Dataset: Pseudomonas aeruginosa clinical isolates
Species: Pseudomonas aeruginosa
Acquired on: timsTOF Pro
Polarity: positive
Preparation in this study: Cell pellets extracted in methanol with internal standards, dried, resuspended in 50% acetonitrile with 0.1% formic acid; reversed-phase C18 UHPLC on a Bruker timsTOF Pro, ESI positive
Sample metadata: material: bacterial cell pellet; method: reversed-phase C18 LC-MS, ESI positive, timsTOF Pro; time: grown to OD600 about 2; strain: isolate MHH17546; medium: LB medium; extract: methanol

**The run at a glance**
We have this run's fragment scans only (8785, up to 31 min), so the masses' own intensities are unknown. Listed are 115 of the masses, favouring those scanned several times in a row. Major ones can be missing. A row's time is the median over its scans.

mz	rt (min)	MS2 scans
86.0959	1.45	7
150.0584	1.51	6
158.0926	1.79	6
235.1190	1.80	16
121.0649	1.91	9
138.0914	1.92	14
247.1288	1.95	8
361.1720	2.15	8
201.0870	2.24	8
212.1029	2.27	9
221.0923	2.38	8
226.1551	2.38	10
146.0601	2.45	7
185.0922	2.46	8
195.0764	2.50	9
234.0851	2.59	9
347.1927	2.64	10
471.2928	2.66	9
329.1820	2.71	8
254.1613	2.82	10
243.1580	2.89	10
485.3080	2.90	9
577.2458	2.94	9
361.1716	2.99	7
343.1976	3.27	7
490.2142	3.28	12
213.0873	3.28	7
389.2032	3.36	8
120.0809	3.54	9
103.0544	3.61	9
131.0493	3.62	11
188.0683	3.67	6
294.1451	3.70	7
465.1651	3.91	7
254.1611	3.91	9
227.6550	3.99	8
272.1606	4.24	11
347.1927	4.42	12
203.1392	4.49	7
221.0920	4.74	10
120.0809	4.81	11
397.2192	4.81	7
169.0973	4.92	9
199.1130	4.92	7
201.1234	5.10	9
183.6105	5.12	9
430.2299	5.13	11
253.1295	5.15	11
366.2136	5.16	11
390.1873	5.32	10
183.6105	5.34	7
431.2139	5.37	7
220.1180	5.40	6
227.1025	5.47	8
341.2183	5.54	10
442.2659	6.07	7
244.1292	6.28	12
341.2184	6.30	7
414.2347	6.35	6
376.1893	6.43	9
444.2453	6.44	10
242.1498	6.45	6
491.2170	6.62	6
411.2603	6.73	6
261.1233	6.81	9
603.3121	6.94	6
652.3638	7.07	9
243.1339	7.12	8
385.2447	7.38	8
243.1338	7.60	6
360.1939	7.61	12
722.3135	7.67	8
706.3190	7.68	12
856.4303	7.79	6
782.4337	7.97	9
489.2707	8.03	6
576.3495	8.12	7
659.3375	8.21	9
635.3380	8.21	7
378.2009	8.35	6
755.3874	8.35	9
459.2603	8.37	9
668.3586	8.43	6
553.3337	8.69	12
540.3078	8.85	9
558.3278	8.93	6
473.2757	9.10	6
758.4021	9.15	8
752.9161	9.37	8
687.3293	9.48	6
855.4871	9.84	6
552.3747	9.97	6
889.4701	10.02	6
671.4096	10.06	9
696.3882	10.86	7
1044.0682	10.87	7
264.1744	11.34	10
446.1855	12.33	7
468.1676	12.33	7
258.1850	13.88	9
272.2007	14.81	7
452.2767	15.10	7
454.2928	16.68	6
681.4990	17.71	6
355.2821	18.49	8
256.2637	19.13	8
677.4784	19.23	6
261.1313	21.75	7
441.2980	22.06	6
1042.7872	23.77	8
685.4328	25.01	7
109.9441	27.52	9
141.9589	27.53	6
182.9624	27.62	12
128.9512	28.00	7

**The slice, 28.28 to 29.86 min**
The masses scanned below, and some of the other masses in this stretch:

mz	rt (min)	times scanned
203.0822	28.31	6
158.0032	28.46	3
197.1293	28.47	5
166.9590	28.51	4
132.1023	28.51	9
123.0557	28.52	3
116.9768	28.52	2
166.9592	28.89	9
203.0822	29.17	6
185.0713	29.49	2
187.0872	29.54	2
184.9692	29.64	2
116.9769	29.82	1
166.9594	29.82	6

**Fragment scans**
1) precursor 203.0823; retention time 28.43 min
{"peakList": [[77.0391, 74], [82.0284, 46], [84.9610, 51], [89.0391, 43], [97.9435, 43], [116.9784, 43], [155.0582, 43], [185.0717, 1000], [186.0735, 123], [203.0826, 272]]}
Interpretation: Likely Vasicinone, O=c1c2ccccc2nc2n1CCC2O (C11H10N2O2, [M+H]+). A better scan would help confirm this.
Peaks:
- 77.0391 = C6H5+ phenyl
- 82.0284 = C4H4NO+
- 89.0391 = C7H5+
- 185.0717 = C11H9N2O+ (H2O lost)
- 203.0826 = C11H11N2O2+ (precursor)
Chance of each structure for C11H10N2O2 [M+H]+:
- Vasicinone, O=c1c2ccccc2nc2n1CCC2O: 79%
- none of these: 21%

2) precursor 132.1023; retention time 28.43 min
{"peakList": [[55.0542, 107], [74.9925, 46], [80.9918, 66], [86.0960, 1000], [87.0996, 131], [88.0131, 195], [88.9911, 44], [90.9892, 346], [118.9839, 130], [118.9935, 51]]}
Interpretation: Likely formula C6H13NO2 ([M+H]+, ion C6H14NO2+).
Peaks:
- 55.0542 = C4H7+ (C2H7NO2 lost)
- 86.0960 = C5H12N+ (CH2O2 lost)
Chance of each structure for C6H13NO2 [M+H]+:
- Leucine, CC(C)CC(N)C(=O)O: 36%
- N-Methylvaline, CNC(C(=O)O)C(C)C: 7%
- none of these: 57%

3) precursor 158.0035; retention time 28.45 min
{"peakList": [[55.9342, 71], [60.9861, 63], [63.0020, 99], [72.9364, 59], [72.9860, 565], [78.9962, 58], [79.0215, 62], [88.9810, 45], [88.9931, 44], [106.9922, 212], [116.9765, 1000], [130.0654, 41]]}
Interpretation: Reads as inorganic or metal-containing ion.

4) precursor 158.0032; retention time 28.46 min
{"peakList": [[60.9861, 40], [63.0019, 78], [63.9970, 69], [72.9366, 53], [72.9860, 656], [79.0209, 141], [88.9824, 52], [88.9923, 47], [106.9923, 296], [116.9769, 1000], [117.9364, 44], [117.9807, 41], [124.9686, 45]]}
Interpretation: Reads as inorganic or metal-containing ion.

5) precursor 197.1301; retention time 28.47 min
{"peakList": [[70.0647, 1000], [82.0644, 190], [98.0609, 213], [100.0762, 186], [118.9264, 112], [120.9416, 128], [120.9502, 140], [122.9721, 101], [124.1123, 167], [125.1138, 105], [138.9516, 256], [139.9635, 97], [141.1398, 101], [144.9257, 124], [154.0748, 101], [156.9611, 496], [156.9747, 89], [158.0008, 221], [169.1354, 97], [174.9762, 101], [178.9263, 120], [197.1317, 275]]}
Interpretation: Small ions: 124.1123 C8H14N+, 100.0762 C5H10NO+. No confident formula. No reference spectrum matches.

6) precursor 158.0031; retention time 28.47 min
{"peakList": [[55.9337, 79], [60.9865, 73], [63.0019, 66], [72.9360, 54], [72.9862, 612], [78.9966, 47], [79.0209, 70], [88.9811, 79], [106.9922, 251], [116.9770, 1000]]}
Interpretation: Reads as inorganic or metal-containing ion.

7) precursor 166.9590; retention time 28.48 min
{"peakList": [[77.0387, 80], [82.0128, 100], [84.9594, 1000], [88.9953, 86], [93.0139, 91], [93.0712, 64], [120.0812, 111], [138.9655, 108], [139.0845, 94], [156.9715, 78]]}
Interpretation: Reads as inorganic or metal-containing ion. A better scan would help confirm this.

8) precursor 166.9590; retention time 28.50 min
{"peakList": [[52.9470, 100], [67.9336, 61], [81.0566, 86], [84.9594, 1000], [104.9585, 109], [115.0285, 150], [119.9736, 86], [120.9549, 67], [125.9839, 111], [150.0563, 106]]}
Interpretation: Reads as inorganic or metal-containing ion.

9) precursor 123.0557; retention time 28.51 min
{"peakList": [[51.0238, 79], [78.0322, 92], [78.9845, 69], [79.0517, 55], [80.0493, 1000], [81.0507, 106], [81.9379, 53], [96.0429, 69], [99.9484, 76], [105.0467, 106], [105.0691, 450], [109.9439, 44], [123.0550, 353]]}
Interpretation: Likely Nicotinamide, NC(=O)c1cccnc1 (C6H6N2O, [M+H]+). A better scan would help confirm this.
Peaks:
- 51.0238 = C4H3+ (C2H4N2O lost)
- 80.0493 = C5H6N+ (HNCO lost)
- 123.0550 = C6H7N2O+ (precursor)
Chance of each structure for C6H6N2O [M+H]+:
- Nicotinamide, NC(=O)c1cccnc1: 80%
- none of these: 20%

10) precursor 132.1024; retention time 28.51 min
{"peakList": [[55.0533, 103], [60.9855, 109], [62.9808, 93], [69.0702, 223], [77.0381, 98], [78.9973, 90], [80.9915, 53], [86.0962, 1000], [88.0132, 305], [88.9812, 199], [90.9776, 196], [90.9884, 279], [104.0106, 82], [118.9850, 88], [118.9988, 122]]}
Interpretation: Tentatively Leucine, CC(C)CC(N)C(=O)O or a related isomer (C6H13NO2, [M+H]+). Likely class: Carboxylic acids and derivatives.
Peaks:
- 55.0533 = C4H7+ (C2H7NO2 lost)
- 69.0702 = C5H9+ (CH5NO2 lost)
- 86.0962 = C5H12N+ (CH2O2 lost)

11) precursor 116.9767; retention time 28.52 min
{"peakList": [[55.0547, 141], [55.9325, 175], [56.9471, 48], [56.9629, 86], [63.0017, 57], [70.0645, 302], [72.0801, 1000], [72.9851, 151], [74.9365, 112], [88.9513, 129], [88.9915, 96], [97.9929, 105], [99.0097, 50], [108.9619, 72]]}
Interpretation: No confident formula. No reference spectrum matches.

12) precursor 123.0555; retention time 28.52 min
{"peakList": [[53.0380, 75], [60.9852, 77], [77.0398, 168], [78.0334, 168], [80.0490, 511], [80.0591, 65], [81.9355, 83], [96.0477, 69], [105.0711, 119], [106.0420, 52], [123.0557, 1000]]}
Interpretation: Likely Nicotinamide, NC(=O)c1cccnc1 (C6H6N2O, [M+H]+). A better scan would help confirm this.
Peaks:
- 53.0380 = C4H5+ (C2H2N2O lost)
- 78.0334 = C5H4N+ (CH3NO lost)
- 80.0490 = C5H6N+ (HNCO lost)
- 123.0557 = C6H7N2O+ (precursor)
Chance of each structure for C6H6N2O [M+H]+:
- Nicotinamide, NC(=O)c1cccnc1: 83%
- none of these: 17%

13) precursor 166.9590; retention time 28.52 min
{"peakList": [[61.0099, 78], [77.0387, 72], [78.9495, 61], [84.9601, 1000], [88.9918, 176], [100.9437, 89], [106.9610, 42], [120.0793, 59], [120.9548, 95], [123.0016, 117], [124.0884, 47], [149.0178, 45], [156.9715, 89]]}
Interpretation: Reads as inorganic or metal-containing ion. A better scan would help confirm this.

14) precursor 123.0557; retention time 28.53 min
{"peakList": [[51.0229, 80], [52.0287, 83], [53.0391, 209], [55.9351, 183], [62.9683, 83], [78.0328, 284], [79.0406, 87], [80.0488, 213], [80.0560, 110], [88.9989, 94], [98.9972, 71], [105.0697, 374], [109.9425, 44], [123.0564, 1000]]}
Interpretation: Composition C6H7N2O+; not identified further. A better scan would help confirm this.

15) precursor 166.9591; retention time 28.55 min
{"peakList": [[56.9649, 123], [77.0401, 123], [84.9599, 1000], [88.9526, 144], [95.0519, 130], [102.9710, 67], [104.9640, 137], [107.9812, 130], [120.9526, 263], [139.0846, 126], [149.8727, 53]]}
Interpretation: Reads as inorganic or metal-containing ion.

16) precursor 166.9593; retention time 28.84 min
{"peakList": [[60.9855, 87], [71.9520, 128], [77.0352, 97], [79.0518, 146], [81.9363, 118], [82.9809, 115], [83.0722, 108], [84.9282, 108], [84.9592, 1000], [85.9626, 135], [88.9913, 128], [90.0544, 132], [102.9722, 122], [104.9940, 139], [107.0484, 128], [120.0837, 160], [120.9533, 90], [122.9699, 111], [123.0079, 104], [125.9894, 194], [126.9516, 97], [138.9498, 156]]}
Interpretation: Reads as inorganic or metal-containing ion. A better scan would help confirm this.

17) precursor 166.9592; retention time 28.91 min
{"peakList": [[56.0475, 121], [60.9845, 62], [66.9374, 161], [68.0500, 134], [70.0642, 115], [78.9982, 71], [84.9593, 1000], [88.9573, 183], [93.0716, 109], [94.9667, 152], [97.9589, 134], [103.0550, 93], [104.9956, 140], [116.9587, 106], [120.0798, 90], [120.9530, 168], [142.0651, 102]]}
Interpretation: Neutral losses: CH2O2 to 120.9530. No confident formula. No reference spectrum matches.

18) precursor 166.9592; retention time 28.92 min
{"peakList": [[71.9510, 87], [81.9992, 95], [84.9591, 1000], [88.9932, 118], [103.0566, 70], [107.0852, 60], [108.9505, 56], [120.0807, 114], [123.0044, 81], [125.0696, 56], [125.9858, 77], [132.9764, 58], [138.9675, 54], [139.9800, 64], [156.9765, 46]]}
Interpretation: Reads as inorganic or metal-containing ion. A better scan would help confirm this.

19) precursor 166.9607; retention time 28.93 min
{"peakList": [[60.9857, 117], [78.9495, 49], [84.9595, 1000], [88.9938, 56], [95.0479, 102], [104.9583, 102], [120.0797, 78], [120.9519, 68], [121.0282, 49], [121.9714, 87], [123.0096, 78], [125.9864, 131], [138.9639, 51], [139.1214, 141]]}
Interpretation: Reads as inorganic or metal-containing ion.

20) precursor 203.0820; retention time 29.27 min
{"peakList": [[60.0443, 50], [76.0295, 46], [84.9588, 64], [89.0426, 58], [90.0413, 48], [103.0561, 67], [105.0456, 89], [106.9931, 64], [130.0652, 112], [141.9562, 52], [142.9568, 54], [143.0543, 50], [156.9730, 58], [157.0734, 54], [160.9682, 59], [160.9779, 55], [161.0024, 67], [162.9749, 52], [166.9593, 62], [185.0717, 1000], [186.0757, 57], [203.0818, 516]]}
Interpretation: Tentatively Vasicinone, O=c1c2ccccc2nc2n1CCC2O (C11H10N2O2, [M+H]+).
Peaks:
- 60.0443 = C2H6NO+
- 105.0456 = C6H5N2+ (C5H6O2 lost)
- 130.0652 = C9H8N+ (C2H3NO2 lost)
- 185.0717 = C11H9N2O+ (H2O lost)
- 203.0818 = C11H11N2O2+ (precursor)
Chance of each structure for C11H10N2O2 [M+H]+:
- Vasicinone, O=c1c2ccccc2nc2n1CCC2O: 58%
- none of these: 42%

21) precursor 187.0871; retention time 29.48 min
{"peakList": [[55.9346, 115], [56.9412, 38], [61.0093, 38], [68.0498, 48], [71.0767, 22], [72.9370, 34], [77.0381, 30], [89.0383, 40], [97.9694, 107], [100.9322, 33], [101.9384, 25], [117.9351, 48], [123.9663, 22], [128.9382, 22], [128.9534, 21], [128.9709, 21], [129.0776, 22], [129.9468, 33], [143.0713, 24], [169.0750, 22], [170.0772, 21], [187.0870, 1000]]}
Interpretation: Best ion formula, uncertain: C11H11N2O+. A better scan would help confirm this.

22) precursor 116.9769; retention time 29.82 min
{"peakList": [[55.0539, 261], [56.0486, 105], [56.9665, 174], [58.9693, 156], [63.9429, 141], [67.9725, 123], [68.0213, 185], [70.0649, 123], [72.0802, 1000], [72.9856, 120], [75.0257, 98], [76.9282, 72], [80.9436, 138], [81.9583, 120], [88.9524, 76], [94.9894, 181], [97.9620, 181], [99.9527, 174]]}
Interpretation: No confident formula. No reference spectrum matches.

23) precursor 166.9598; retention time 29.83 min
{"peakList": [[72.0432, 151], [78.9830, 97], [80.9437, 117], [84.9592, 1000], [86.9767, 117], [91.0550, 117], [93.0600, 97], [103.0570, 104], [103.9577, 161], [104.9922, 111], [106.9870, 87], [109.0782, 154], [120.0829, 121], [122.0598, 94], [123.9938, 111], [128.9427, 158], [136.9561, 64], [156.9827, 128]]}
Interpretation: Reads as inorganic or metal-containing ion. A better scan would help confirm this.

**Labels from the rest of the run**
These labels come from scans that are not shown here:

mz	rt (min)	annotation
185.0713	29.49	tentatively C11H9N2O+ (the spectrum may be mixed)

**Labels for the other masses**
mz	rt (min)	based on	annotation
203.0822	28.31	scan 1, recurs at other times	likely Vasicinone, C11H10N2O2 [M+H]+ (perhaps background, or a peak's tail)
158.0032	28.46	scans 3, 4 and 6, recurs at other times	probably an inorganic or metal-containing ion (perhaps background, or a peak's tail)
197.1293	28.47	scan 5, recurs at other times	not assigned (perhaps background, or a peak's tail)
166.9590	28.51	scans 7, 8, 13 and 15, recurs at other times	probably an inorganic or metal-containing ion (perhaps background, or a peak's tail)
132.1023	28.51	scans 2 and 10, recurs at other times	tentatively Leucine or an isomer, C6H13NO2 [M+H]+ (perhaps background, or a peak's tail)
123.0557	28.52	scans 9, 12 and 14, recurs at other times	likely Nicotinamide, C6H6N2O [M+H]+ (perhaps background, or a peak's tail)
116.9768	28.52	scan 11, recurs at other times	not assigned (perhaps background, or a peak's tail)
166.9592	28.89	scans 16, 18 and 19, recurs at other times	probably an inorganic or metal-containing ion (perhaps background, or a peak's tail)
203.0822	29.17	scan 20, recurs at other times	tentatively Vasicinone, C11H10N2O2 [M+H]+ (perhaps background, or a peak's tail)
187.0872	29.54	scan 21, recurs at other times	tentatively C11H11N2O+ (perhaps background, or a peak's tail)
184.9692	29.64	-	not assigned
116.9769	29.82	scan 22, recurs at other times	not assigned (perhaps background, or a peak's tail)
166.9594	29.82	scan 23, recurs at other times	probably an inorganic or metal-containing ion (perhaps background, or a peak's tail)